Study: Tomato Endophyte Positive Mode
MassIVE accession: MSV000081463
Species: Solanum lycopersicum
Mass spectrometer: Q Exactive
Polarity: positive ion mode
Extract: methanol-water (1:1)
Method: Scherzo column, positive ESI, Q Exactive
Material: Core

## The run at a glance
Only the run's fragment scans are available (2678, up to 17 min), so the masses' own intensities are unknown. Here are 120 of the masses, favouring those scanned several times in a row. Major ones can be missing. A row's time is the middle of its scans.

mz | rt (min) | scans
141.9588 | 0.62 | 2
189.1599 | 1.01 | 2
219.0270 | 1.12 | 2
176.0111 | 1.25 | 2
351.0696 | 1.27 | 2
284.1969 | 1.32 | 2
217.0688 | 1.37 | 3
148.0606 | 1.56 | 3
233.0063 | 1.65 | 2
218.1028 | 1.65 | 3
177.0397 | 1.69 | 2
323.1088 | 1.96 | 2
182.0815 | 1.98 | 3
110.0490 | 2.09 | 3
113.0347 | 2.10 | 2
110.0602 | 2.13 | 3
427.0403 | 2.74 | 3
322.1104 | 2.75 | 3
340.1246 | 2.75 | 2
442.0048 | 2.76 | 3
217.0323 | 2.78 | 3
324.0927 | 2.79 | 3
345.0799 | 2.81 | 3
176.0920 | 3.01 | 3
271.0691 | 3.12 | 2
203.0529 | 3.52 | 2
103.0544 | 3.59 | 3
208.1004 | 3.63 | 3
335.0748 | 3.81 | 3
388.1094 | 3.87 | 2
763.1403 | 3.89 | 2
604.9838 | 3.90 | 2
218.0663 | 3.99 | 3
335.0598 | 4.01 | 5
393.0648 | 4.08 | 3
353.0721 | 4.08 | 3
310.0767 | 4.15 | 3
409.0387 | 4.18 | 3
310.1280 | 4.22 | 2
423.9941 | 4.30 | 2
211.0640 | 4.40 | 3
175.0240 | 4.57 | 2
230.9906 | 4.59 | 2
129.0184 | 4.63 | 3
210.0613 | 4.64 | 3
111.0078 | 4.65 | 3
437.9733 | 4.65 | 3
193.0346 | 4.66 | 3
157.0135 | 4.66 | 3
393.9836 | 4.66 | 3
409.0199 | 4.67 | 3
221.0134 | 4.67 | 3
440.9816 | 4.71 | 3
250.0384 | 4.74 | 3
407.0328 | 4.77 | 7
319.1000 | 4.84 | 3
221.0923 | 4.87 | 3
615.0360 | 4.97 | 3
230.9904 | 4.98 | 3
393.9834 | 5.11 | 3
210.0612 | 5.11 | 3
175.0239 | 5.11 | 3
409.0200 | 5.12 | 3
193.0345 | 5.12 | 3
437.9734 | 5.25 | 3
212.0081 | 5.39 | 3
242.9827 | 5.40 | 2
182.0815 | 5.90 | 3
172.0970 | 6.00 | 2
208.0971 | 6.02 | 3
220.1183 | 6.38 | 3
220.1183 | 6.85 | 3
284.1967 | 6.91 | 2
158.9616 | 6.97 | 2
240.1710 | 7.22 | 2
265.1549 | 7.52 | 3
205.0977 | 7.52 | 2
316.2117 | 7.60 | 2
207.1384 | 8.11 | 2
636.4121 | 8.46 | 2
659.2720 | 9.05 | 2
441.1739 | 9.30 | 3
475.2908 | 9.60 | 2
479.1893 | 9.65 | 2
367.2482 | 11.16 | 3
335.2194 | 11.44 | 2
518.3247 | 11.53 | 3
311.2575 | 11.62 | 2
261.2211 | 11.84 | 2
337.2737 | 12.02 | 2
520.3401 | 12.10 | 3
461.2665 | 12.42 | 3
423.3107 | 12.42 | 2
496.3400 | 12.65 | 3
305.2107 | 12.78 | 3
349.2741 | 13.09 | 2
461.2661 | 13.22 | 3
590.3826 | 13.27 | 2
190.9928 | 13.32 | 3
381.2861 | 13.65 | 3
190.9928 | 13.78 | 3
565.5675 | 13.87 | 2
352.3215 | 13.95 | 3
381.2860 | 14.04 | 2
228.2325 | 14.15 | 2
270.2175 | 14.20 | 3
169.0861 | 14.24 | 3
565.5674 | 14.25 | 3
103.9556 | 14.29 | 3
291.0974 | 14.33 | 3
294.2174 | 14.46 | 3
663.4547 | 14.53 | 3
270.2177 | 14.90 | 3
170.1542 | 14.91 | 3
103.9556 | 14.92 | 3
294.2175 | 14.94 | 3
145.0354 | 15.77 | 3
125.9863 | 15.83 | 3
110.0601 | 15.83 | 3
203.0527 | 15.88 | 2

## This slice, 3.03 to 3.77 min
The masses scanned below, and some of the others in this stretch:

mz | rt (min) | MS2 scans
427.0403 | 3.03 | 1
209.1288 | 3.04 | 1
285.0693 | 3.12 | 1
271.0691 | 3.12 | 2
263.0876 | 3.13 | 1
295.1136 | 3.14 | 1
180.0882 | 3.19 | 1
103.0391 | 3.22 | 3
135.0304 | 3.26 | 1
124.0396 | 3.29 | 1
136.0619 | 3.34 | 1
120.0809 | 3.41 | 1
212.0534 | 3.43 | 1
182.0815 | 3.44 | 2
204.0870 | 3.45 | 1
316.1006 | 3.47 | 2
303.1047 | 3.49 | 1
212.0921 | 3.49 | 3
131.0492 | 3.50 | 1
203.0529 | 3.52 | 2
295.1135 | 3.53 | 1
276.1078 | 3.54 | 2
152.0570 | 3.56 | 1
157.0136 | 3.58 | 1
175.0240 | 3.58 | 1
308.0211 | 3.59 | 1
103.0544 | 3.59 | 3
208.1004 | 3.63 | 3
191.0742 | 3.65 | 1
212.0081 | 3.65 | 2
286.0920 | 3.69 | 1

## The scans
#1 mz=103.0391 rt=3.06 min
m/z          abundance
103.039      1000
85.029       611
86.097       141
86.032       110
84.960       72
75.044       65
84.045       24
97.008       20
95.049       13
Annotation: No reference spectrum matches. No formula scored well. Losses from the precursor: H2O to 85.029, CO to 75.044. Low-mass fragments fit 85.029 C4H5O2+, 75.044 C3H7O2+.

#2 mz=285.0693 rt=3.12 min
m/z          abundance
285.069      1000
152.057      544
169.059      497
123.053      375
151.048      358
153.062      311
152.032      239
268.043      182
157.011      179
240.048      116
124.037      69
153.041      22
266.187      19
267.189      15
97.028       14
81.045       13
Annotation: Ion formula probably C9H14N2NaO7+. Likely class: Carboxylic acids and derivatives.
Assigned peaks: m/z 123.053 C4H8N2NaO+; m/z 124.037 C4H7NNaO2+; m/z 151.048 C5H8N2NaO2+; m/z 152.032 C5H7NNaO3+; m/z 157.011 C4H6NaO5+; m/z 169.059 C5H10N2NaO3+; m/z 240.048 C8H11NNaO6+ (loss of CH3NO); m/z 268.043 C9H11NNaO7+ (loss of NH3); m/z 285.069 C9H14N2NaO7+ (precursor)
Structure candidates for C9H14N2O7 [M+Na]+, most likely first: NC(=O)CCC(NC(=O)C(O)CC(=O)O)C(=O)O (in silico): 0.07; NC(=O)CCC(NC(=O)CC(O)C(=O)O)C(=O)O (in silico): 0.03; none of these: 0.90

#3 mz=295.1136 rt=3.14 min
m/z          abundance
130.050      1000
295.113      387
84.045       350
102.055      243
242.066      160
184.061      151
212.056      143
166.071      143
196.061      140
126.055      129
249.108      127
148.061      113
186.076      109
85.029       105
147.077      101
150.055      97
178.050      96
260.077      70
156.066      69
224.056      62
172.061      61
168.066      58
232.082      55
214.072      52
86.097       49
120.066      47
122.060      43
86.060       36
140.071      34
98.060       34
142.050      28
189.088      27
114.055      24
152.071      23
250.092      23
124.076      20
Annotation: Ion formula probably C10H19N2O8+. Likely class: Carboxylic acids and derivatives.
Assigned peaks: m/z 84.045 C4H6NO+; m/z 85.029 C4H5O2+; m/z 86.097 C5H12N+; m/z 102.055 C4H8NO2+; m/z 120.066 C4H10NO3+; m/z 122.060 C7H8NO+; m/z 126.055 C6H8NO2+; m/z 130.050 C5H8NO3+; m/z 147.077 C5H11N2O3+; m/z 148.061 C5H10NO4+; m/z 150.055 C8H8NO2+; m/z 156.066 C7H10NO3+; m/z 166.071 C5H12NO5+; m/z 168.066 C8H10NO3+; m/z 172.061 C7H10NO4+; m/z 178.050 C9H8NO3+; m/z 184.061 C8H10NO4+; m/z 186.076 C8H12NO4+; m/z 196.061 C9H10NO4+; m/z 212.056 C9H10NO5+; m/z 214.072 C9H12NO5+; m/z 224.056 C10H10NO5+; m/z 232.082 C9H14NO6+ (loss of CH5NO2); m/z 242.066 C10H12NO6+ (loss of 2 H2O + NH3); m/z 249.108 C9H17N2O6+ (loss of CH2O2); m/z 260.077 C10H14NO7+ (loss of H2O + NH3); m/z 295.113 C10H19N2O8+ (precursor)

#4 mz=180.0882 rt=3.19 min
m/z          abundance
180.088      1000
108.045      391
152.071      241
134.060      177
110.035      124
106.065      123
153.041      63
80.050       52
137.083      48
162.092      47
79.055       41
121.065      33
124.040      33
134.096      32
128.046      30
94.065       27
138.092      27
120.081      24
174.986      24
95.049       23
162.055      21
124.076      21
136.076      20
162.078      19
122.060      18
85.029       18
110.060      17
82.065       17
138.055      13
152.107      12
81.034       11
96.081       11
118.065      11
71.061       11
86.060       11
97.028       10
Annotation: Tentatively CN(C)c1nc2nc[nH]c2c(=O)[nH]1 or a related isomer (C7H9N5O, [M+H]+).
Assigned peaks: m/z 80.050 C5H6N+; m/z 82.065 C5H8N+ (loss of C2H2N4O); m/z 110.035 C4H4N3O+ (loss of C3H6N2); m/z 137.083 C6H9N4+ (loss of HNCO); m/z 162.078 C7H8N5+ (loss of H2O); m/z 180.088 C7H10N5O+ (precursor)
Structure candidates for C7H9N5O [M+H]+, most likely first: CN(C)c1nc2nc[nH]c2c(=O)[nH]1: 0.42; none of these: 0.58

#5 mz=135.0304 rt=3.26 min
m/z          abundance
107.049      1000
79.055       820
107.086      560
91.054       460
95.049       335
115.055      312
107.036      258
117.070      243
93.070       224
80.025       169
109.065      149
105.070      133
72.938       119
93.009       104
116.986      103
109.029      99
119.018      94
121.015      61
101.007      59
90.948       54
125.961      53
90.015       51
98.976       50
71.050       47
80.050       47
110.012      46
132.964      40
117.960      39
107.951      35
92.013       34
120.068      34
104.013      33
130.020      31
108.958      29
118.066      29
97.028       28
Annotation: The ion is C5H3N4O+. This scan alone may not settle the call. Some main peaks are unassigned, so the spectrum may be mixed.

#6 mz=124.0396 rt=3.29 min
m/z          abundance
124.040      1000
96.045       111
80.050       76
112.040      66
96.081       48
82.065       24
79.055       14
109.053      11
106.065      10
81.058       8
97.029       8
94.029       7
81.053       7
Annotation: Likely formula C6H5NO2 ([M+H]+, ion C6H6NO2+).
Assigned peaks: m/z 80.050 C5H6N+ (loss of CO2); m/z 94.029 C5H4NO+ (loss of CH2O); m/z 96.045 C5H6NO+ (loss of CO); m/z 97.029 C5H5O2+ (loss of HCN); m/z 124.040 C6H6NO2+ (precursor)

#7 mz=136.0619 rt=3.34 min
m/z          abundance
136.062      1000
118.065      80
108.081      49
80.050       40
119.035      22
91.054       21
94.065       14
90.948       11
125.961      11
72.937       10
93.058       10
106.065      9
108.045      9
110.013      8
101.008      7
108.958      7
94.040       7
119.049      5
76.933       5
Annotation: The ion is C5H6N5+.

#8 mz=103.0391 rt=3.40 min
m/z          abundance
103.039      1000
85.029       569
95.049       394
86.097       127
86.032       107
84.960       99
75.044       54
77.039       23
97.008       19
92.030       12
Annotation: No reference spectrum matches. No formula scored well. Losses from the precursor: H2O to 85.029. Low-mass fragments fit 85.029 C4H5O2+, 75.044 C3H7O2+.

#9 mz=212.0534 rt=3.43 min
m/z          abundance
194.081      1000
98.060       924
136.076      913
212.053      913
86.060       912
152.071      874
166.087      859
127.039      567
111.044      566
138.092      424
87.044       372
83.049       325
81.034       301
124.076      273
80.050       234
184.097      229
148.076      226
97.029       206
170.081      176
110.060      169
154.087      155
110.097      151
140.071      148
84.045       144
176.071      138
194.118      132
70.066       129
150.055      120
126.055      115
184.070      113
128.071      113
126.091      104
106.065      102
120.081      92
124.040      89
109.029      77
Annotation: Ion formula probably C7H11NNaO5+. Another ion of the same compound would help confirm this.

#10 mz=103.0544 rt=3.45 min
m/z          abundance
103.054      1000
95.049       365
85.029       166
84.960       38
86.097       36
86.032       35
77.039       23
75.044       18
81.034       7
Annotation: Ion formula probably C8H7+. This scan alone may not settle the call.

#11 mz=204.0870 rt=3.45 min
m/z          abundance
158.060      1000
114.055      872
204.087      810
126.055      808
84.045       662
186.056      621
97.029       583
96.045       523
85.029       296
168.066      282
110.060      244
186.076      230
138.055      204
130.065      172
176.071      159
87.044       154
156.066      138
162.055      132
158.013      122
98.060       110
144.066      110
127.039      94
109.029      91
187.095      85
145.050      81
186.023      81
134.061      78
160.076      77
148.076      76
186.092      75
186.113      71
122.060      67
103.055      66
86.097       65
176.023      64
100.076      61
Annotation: The ion is C8H14NO5+. Likely class: Organooxygen compounds.
Assigned peaks: m/z 84.045 C4H6NO+; m/z 85.029 C4H5O2+; m/z 86.097 C5H12N+; m/z 87.044 C4H7O2+; m/z 96.045 C5H6NO+; m/z 97.029 C5H5O2+; m/z 98.060 C5H8NO+; m/z 100.076 C5H10NO+; m/z 109.029 C6H5O2+; m/z 110.060 C6H8NO+ (loss of C2H6O4); m/z 114.055 C5H8NO2+ (loss of C3H6O3); m/z 122.060 C7H8NO+; m/z 126.055 C6H8NO2+ (loss of C2H6O3); m/z 127.039 C6H7O3+ (loss of C2H7NO2); m/z 138.055 C7H8NO2+; m/z 144.066 C6H10NO3+ (loss of C2H4O2); m/z 145.050 C6H9O4+ (loss of C2H5NO); m/z 156.066 C7H10NO3+ (loss of CH4O2); m/z 168.066 C8H10NO3+ (loss of 2 H2O); m/z 186.076 C8H12NO4+ (loss of H2O); m/z 204.087 C8H14NO5+ (precursor)
Structure candidates, most likely first: CC1=NC2C(O1)OC(CO)C(O)C2O as [M+H]+: 0.20; N-acetylglucosamine, CC(=O)NC1C(O)OC(CO)C(O)C1O as [M+H-H2O]+: 0.05; none of these: 0.75

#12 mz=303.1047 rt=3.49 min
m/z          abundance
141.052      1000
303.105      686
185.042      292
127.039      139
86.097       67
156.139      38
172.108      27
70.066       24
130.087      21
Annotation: Ion formula probably C11H20NaO8+.
Assigned peaks: m/z 127.039 C6H7O3+; m/z 141.052 C5H10NaO3+; m/z 185.042 C6H10NaO5+; m/z 303.105 C11H20NaO8+ (precursor)

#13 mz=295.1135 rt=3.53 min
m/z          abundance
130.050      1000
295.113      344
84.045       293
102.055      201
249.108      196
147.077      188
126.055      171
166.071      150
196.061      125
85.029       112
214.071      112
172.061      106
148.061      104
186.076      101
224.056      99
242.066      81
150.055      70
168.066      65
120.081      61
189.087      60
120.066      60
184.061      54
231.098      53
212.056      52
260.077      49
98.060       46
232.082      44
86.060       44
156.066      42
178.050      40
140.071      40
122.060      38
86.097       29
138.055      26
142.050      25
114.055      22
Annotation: Ion formula probably C10H19N2O8+. Likely class: Carboxylic acids and derivatives.
Assigned peaks: m/z 84.045 C4H6NO+; m/z 85.029 C4H5O2+; m/z 86.060 C4H8NO+; m/z 98.060 C5H8NO+; m/z 102.055 C4H8NO2+; m/z 120.066 C4H10NO3+; m/z 120.081 C8H10N+; m/z 126.055 C6H8NO2+; m/z 130.050 C5H8NO3+; m/z 140.071 C7H10NO2+; m/z 147.077 C5H11N2O3+; m/z 148.061 C5H10NO4+; m/z 150.055 C8H8NO2+; m/z 156.066 C7H10NO3+; m/z 166.071 C5H12NO5+; m/z 168.066 C8H10NO3+; m/z 172.061 C7H10NO4+; m/z 178.050 C9H8NO3+; m/z 184.061 C8H10NO4+; m/z 186.076 C8H12NO4+; m/z 189.087 C7H13N2O4+; m/z 196.061 C9H10NO4+; m/z 212.056 C9H10NO5+; m/z 214.071 C9H12NO5+; m/z 224.056 C10H10NO5+; m/z 231.098 C9H15N2O5+ (loss of CH2O2 + H2O); m/z 232.082 C9H14NO6+ (loss of CH5NO2); m/z 242.066 C10H12NO6+ (loss of 2 H2O + NH3); m/z 249.108 C9H17N2O6+ (loss of CH2O2); m/z 260.077 C10H14NO7+ (loss of H2O + NH3); m/z 295.113 C10H19N2O8+ (precursor)

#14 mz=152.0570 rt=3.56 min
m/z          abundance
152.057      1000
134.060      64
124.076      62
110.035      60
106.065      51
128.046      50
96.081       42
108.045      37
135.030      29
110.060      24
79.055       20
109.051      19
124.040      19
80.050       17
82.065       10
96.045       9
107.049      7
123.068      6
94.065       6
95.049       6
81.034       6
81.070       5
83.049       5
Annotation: The ion is C5H6N5O+.

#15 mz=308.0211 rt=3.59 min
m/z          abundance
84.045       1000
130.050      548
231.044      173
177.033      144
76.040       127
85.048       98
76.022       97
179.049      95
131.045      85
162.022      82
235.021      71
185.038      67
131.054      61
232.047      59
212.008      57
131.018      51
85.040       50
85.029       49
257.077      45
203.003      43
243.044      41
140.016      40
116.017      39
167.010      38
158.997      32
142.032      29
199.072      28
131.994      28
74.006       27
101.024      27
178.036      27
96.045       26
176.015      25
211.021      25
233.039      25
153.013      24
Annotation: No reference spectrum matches. No formula scored well. Low-mass fragments fit 84.045 C4H6NO+, 76.040 C2H6NO2+.

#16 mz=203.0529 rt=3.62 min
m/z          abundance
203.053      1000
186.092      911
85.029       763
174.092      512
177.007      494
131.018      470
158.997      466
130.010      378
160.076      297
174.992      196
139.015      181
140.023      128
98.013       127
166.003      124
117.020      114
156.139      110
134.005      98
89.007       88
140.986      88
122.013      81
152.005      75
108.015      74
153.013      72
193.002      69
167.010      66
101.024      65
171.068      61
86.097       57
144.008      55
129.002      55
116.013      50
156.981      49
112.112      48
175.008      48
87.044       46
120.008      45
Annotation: Ion formula probably C6H12NaO6+. This scan alone may not settle the call. Some main peaks are unassigned, so the spectrum may be mixed.

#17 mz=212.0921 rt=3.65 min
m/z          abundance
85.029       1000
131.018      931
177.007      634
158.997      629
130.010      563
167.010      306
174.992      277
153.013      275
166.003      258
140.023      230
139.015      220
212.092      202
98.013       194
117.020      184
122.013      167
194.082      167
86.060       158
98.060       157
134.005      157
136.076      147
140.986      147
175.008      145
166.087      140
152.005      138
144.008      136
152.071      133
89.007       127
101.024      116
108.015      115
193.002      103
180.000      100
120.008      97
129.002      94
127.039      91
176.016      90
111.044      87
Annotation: Ion formula probably C10H14NO4+. Some main peaks are unassigned, so the spectrum may be mixed.

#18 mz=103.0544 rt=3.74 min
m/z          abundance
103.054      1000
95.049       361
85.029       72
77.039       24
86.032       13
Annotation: Ion formula probably C8H7+. This scan alone may not settle the call.

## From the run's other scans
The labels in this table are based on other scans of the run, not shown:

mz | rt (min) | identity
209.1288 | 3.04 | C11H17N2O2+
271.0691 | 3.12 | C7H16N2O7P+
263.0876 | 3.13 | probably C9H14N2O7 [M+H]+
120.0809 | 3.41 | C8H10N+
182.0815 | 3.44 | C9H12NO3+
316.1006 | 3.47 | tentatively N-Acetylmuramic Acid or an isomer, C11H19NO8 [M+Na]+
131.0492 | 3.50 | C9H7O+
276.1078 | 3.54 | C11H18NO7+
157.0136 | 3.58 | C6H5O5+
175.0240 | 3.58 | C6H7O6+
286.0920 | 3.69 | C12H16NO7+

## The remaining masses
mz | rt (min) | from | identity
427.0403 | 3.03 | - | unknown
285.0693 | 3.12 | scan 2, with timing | probably [M+Na]+ of the molecule that gives 263.0876 (C9H14N2O7)
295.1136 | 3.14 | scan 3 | tentatively C10H19N2O8+
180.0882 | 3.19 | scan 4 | tentatively CN(C)c1nc2nc[nH]c2c(=O)[nH]1 or an isomer, C7H9N5O [M+H]+
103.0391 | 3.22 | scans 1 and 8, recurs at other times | unknown (perhaps background, or a peak's tail)
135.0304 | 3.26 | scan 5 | probably C5H3N4O+ (the spectrum may be mixed)
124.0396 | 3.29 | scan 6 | probably C6H5NO2 [M+H]+
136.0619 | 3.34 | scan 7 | probably C5H6N5+
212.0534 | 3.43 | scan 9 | tentatively C7H11NNaO5+
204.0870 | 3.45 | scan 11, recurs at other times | C8H14NO5+ (perhaps background, or a peak's tail)
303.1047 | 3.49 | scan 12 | tentatively C11H20NaO8+
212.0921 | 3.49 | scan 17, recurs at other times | tentatively C10H14NO4+ (the spectrum may be mixed) (perhaps background, or a peak's tail)
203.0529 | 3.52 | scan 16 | tentatively C6H12NaO6+ (the spectrum may be mixed)
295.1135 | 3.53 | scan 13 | tentatively C10H19N2O8+
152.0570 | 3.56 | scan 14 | probably C5H6N5O+
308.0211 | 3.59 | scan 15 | unknown
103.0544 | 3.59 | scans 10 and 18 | tentatively C8H7+
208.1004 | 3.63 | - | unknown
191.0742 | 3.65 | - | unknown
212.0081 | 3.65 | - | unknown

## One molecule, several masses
- At 3.13 min, 2 masses probably come from one molecule, C9H14N2O7: 263.0876 [M+H]+ and 285.0693 [M+Na]+.